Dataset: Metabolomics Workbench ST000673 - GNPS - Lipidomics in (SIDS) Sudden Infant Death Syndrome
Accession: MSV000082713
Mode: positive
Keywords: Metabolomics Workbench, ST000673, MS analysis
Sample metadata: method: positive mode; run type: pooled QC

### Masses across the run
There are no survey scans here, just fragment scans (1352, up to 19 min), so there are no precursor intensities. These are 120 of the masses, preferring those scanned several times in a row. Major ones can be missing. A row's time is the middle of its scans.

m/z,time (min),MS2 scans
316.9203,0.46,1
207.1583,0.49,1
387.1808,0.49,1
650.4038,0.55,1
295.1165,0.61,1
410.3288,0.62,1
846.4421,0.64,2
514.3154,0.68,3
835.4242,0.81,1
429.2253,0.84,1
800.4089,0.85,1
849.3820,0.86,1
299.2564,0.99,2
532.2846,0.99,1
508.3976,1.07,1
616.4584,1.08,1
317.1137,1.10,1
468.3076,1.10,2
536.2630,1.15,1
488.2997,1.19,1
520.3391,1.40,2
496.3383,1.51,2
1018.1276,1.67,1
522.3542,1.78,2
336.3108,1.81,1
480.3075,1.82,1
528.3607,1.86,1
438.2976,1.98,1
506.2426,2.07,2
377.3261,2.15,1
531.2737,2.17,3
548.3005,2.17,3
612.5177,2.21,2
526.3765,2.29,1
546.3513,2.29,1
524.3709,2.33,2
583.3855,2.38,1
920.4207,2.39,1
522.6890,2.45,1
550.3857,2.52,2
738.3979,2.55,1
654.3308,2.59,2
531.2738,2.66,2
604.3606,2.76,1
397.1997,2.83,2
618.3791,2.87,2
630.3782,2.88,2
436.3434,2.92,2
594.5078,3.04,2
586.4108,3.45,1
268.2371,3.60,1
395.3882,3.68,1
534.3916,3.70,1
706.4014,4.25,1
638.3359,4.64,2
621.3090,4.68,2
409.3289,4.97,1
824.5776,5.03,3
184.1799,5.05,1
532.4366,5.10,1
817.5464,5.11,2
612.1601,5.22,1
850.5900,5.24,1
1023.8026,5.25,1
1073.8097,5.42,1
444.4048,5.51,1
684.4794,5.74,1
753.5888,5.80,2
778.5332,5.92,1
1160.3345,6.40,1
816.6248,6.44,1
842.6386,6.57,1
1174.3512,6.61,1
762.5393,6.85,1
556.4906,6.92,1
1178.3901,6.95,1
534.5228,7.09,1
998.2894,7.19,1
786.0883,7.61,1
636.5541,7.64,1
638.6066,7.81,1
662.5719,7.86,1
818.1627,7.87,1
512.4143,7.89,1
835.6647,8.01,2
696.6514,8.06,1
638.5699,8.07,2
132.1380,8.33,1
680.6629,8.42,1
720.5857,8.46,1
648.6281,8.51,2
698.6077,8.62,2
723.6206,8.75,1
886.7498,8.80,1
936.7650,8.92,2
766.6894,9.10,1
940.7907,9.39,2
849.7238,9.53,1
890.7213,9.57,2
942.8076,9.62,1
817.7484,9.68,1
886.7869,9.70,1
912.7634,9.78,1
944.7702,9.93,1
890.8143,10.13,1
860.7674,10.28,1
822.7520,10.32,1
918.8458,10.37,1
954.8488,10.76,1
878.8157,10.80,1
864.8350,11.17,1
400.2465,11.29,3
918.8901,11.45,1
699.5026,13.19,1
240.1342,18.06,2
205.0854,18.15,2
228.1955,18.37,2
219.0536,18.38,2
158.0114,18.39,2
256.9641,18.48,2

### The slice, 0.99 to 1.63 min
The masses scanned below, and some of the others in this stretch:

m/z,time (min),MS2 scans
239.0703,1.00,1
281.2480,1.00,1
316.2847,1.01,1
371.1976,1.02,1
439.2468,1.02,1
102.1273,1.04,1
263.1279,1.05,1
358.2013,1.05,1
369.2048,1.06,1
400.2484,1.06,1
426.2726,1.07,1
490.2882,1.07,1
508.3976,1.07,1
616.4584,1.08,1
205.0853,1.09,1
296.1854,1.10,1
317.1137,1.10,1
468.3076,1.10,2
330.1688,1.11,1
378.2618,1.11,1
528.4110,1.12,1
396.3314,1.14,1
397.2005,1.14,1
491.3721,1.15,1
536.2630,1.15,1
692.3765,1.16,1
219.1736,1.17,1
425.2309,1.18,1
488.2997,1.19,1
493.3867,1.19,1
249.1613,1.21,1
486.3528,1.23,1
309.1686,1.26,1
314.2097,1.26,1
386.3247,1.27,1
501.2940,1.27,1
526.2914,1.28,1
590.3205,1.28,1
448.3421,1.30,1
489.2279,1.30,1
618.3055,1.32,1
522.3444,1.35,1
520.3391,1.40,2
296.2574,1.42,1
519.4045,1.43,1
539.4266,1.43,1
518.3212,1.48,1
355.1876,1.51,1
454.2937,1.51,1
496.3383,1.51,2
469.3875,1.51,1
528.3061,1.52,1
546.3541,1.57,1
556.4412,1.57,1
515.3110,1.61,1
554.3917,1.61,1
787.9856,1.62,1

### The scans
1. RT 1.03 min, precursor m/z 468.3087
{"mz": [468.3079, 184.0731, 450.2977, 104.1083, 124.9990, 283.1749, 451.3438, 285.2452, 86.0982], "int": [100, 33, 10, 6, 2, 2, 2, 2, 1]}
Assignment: lysophosphatidylcholine; LPC 14:0; C22H46NO7P; [M+H]+.
Annotated peaks: 124.9990: C2H6O4P+ | 184.0731: C5H15NO4P+ | 450.2977: C22H45NO6P+ (H2O lost) | 468.3079: precursor

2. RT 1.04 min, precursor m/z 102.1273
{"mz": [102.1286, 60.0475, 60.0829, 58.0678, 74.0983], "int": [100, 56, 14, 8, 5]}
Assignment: Tentative composition C6H16N+.

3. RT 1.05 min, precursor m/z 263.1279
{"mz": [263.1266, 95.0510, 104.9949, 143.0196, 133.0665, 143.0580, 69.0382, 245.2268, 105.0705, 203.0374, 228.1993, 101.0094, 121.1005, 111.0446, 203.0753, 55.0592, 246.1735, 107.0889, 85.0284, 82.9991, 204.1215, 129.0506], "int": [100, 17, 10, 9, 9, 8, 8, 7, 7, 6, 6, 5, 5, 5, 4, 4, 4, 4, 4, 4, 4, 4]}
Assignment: Tentative composition C15H19O4+. A better scan would help confirm this.

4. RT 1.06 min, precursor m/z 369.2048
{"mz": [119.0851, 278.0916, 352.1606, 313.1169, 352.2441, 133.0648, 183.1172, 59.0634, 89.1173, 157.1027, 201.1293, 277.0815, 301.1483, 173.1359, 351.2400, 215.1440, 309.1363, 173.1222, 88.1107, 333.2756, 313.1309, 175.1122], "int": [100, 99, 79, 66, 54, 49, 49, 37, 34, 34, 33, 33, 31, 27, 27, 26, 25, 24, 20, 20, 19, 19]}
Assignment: Small ions: 119.0851 C9H11+.

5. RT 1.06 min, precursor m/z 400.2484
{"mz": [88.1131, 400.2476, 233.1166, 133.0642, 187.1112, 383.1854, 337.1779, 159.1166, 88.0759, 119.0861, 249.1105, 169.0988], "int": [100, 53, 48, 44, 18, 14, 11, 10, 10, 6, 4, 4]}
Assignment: Small ions: 159.1166 C12H15+, 119.0861 C9H11+, 88.0759 C4H10NO+.

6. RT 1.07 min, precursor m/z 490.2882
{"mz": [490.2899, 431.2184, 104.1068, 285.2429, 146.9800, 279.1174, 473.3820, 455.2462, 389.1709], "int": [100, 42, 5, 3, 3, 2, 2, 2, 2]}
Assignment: Appears at about the same time as scan 1, and the two masses fit one molecule, C22H46NO7P, as [M+H]+ there and [M+Na]+ here. Tentatively the lipid LPC 14:0 (C22H46NO7P, [M+Na]+).
Annotated peaks: 104.1068: C5H14NO+ | 285.2429: C17H33O3+ | 389.1709: C16H31NaO7P+ | 431.2184: C19H37NaO7P+ (C3H9N lost) | 490.2899: precursor

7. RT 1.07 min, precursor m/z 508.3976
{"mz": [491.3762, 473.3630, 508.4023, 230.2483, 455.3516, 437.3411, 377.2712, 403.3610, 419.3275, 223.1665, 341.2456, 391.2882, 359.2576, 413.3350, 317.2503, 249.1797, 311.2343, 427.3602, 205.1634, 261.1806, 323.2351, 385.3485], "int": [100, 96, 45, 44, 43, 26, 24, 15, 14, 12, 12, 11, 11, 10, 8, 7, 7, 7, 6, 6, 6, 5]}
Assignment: Precursor loses H2O + NH3 to 473.3630. Ranked ion formulas (unconfirmed): C30H54NO5+, score 0.52. If C30H54NO5+: fragments: 491.3762 C30H51O5+, 473.3630 C30H49O4+, 455.3516 C30H47O3+, 437.3411 C30H45O2+, 385.3485 C27H45O+, 230.2483 C14H32NO+.

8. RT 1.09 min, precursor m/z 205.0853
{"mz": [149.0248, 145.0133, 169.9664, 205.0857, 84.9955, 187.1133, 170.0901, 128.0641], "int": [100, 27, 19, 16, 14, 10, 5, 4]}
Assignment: The ion is C12H13O3+. A better scan would help confirm this.

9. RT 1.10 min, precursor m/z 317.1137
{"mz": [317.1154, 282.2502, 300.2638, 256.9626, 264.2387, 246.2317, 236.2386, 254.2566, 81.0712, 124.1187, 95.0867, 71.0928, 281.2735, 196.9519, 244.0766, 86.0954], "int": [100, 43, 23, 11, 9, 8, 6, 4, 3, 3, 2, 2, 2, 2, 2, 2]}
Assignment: Tentative composition C16H22KO4+. Another ion of the same compound would help confirm this.

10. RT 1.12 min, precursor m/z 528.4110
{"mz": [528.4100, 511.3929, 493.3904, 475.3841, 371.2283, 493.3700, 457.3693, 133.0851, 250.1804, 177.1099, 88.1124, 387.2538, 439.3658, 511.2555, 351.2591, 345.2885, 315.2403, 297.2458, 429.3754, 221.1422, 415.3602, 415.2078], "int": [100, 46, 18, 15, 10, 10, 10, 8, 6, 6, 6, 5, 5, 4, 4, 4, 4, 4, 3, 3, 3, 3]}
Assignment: Tentative composition C26H58NO9+. This spectrum alone may not be enough to confirm it.

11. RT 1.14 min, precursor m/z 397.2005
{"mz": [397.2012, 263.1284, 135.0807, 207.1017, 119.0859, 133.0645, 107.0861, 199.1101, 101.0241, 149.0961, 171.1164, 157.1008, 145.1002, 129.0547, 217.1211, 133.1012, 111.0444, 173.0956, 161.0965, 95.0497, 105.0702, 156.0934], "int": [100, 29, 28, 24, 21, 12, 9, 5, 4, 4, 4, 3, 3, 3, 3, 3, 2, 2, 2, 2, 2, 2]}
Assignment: Tentative composition C24H29O5+.
Structure candidates for C24H30O6 [M+H-H2O]+, most likely first: Dimethyldibenzylidene sorbitol, Cc1ccc(C2OC3COC(c4ccc(C)c(C)c4)OC3C(C(O)CO)O2)cc1C: 10% | Cc1cc(C)cc(C2OC3COC(c4cc(C)cc(C)c4)OC3C(C(O)CO)O2)c1: 3% | none of these: 87%
Annotated peaks: 95.0497: C6H7O+ | 101.0241: C4H5O3+ | 105.0702: C8H9+ | 107.0861: C8H11+ | 111.0444: C6H7O2+ | 119.0859: C9H11+ | 129.0547: C6H9O3+ | 133.0645: C9H9O+ | 133.1012: C10H13+ | 135.0807: C9H11O+ | 149.0961: C10H13O+ | 157.1008: C12H13+ | 161.0965: C11H13O+ | 171.1164: C13H15+ | 173.0956: C12H13O+ | 207.1017: C12H15O3+ | 263.1284: C15H19O4+ | 397.2012: precursor

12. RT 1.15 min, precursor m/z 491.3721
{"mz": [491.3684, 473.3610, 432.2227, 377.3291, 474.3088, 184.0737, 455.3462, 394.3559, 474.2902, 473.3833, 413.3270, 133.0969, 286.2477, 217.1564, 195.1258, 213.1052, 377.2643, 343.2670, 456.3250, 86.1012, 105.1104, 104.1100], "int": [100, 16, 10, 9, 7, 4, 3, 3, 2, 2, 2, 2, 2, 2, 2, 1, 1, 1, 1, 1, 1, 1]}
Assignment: Precursor loses H2O to 473.3610, C6H6 to 413.3270. Small ions: 133.0969 C5H13N2O2+.

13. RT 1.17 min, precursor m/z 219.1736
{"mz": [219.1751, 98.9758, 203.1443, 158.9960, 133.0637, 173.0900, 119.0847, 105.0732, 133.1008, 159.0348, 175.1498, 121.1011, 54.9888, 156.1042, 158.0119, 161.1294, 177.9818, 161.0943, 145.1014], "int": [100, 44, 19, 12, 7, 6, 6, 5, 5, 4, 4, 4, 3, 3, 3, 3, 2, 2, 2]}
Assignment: The ion is C15H23O+. Possibly formed in the source.

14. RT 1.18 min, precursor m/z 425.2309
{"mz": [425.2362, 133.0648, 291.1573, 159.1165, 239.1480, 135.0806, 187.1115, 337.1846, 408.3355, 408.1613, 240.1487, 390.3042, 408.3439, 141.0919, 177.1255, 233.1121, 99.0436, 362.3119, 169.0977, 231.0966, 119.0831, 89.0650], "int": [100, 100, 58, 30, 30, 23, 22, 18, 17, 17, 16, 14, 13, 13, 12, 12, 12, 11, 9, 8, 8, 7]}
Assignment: Small ions: 159.1165 C12H15+, 141.0919 C8H13O2+, 135.0806 C9H11O+.

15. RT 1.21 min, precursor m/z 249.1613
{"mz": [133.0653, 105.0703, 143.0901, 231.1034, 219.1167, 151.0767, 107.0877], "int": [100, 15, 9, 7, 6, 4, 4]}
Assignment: Tentative composition C12H26O3P+. Another ion of the same compound would help confirm this.

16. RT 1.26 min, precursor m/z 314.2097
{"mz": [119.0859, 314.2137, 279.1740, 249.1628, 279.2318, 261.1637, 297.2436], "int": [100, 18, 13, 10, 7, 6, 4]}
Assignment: Ion C20H28NO2+, likely [M+NH4]+ of C20H24O2; structure open.
Annotated peaks: 119.0859: C9H11+ | 249.1628: C19H21+ | 261.1637: C20H21+ (2 H2O + NH3 lost) | 279.1740: C20H23O+ (H2O + NH3 lost) | 314.2137: precursor

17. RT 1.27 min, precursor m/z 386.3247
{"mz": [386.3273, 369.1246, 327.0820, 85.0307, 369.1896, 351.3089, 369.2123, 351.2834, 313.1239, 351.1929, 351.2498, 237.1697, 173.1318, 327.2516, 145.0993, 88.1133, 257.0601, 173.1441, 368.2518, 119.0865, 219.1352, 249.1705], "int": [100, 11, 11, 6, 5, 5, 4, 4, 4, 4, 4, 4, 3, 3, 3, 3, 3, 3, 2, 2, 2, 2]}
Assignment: Precursor loses C3H9N to 327.2516. Small ions: 173.1318 C13H17+.

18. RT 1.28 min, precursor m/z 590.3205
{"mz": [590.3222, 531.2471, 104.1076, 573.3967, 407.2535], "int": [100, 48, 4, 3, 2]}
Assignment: Likely the lipid LPC 22:6 (C30H50NO7P, [M+Na]+).
Annotated peaks: 104.1076: C5H14NO+ | 407.2535: C18H41NaO6P+ | 531.2471: C27H41NaO7P+ (C3H9N lost) | 590.3222: precursor

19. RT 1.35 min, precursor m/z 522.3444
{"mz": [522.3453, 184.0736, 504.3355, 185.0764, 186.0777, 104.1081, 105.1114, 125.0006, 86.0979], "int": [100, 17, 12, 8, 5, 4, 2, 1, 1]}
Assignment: Tentative composition C26H51NO7P+. The selected precursor is its M+2 isotope peak.

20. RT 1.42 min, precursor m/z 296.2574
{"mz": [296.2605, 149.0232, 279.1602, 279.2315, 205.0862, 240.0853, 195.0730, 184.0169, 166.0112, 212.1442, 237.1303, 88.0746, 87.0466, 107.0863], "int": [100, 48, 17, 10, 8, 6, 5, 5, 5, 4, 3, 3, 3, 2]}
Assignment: Tentative composition C18H34NO2+. A better scan would help confirm this.

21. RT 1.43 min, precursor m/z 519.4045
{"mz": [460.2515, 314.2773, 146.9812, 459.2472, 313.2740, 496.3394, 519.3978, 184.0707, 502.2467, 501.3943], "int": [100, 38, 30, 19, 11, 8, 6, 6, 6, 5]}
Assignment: Tentative composition C32H55O5+. A better scan would help confirm this.

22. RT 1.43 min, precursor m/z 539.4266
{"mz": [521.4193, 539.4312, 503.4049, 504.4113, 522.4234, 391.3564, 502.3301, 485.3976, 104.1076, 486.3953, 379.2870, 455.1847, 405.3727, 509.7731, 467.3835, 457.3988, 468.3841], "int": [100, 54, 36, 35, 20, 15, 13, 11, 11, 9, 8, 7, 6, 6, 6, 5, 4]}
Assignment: Precursor loses H2O to 521.4193, 2 H2O to 503.4049, 3 H2O to 485.3976. Small ions: 104.1076 C5H14NO+.

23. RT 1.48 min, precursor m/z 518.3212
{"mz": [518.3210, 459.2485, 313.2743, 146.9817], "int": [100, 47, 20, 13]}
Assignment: Tentatively the lipid LPC 16:0 (C24H50NO7P, [M+Na]+).
Annotated peaks: 146.9817: C2H5NaO4P+ | 313.2743: C19H37O3+ | 459.2485: C21H41NaO7P+ (C3H9N lost) | 518.3210: precursor

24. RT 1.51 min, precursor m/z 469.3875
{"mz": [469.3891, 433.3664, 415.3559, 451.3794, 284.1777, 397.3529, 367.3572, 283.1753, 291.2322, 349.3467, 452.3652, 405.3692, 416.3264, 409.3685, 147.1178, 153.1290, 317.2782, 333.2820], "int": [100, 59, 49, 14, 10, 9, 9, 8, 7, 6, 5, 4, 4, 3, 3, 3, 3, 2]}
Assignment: Tentative composition C28H53O5+.
Annotated peaks: 147.1178: C11H15+ | 349.3467: C24H45O+ | 367.3572: C24H47O2+ | 409.3685: C26H49O3+ (C2H4O2 lost) | 415.3559: C28H47O2+ (3 H2O lost) | 433.3664: C28H49O3+ (2 H2O lost) | 451.3794: C28H51O4+ (H2O lost) | 469.3891: precursor

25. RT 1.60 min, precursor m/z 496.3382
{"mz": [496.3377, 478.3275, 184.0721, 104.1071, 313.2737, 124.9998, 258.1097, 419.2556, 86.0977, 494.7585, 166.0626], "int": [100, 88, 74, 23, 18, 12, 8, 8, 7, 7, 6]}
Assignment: Comes out with scan 23, and the two masses fit one molecule, C24H50NO7P, as [M+Na]+ there and [M+H]+ here. LPC 16:0, C24H50NO7P, [M+H]+; lysophosphatidylcholine by its class-specific fragments.
Annotated peaks: 104.1071: C5H14NO+ | 124.9998: C2H6O4P+ | 166.0626: C5H13NO3P+ | 258.1097: C8H21NO6P+ | 313.2737: C19H37O3+ | 419.2556: C21H40O6P+ | 478.3275: C24H49NO6P+ (H2O lost) | 496.3377: precursor

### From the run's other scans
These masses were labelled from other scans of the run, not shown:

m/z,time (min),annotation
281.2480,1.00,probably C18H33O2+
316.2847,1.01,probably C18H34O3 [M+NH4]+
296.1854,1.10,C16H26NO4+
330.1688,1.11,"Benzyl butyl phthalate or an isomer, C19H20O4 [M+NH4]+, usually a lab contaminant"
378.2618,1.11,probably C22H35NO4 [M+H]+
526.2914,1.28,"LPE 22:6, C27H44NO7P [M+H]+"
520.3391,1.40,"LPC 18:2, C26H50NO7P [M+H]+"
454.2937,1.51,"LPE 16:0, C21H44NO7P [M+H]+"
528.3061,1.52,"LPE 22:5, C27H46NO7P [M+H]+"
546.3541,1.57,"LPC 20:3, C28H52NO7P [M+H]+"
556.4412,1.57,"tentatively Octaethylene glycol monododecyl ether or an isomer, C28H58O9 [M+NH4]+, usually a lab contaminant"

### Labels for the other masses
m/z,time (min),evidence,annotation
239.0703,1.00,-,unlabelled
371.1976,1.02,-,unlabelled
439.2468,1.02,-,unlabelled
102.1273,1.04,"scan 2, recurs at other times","tentatively C6H16N+ (perhaps background, or a peak's tail)"
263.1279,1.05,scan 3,tentatively C15H19O4+
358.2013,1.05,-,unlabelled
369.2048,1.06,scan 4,unlabelled
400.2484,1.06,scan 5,unlabelled
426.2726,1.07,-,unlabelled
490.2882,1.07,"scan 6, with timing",probably [M+Na]+ of the molecule that gives 468.3076 (LPC 14:0)
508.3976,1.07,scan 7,unlabelled
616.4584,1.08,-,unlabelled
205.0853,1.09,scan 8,probably C12H13O3+
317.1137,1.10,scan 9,tentatively C16H22KO4+
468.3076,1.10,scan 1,"LPC 14:0, C22H46NO7P [M+H]+"
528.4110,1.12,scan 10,tentatively C26H58NO9+
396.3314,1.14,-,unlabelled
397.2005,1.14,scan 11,tentatively C24H29O5+
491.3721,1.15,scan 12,unlabelled
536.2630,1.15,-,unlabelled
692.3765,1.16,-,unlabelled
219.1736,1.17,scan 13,probably C15H23O+
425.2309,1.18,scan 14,unlabelled
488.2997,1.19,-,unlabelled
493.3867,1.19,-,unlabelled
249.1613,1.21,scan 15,tentatively C12H26O3P+
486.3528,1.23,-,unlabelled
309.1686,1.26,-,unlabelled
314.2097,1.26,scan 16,probably C20H24O2 [M+NH4]+
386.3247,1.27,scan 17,unlabelled
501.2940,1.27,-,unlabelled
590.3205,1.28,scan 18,"likely LPC 22:6, C30H50NO7P [M+Na]+"
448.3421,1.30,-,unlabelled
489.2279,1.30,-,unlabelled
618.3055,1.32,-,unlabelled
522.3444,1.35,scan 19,perhaps an isotope peak of C26H51NO7P+
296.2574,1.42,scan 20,tentatively C18H34NO2+
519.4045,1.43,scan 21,tentatively C32H55O5+
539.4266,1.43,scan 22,unlabelled
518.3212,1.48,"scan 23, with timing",probably [M+Na]+ of the molecule that gives 496.3383 (LPC 16:0)
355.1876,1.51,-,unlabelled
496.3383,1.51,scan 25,"LPC 16:0, C24H50NO7P [M+H]+"
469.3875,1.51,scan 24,tentatively C28H53O5+
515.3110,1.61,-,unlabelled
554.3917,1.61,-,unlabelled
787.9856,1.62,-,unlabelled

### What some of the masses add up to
- At 1.10 min, 2 masses probably come from one molecule, LPC 14:0 (C22H46NO7P): 468.3076 [M+H]+ and 490.2882 [M+Na]+.
- At 1.51 min, 2 masses probably come from one molecule, LPC 16:0 (C24H50NO7P): 496.3383 [M+H]+ and 518.3212 [M+Na]+.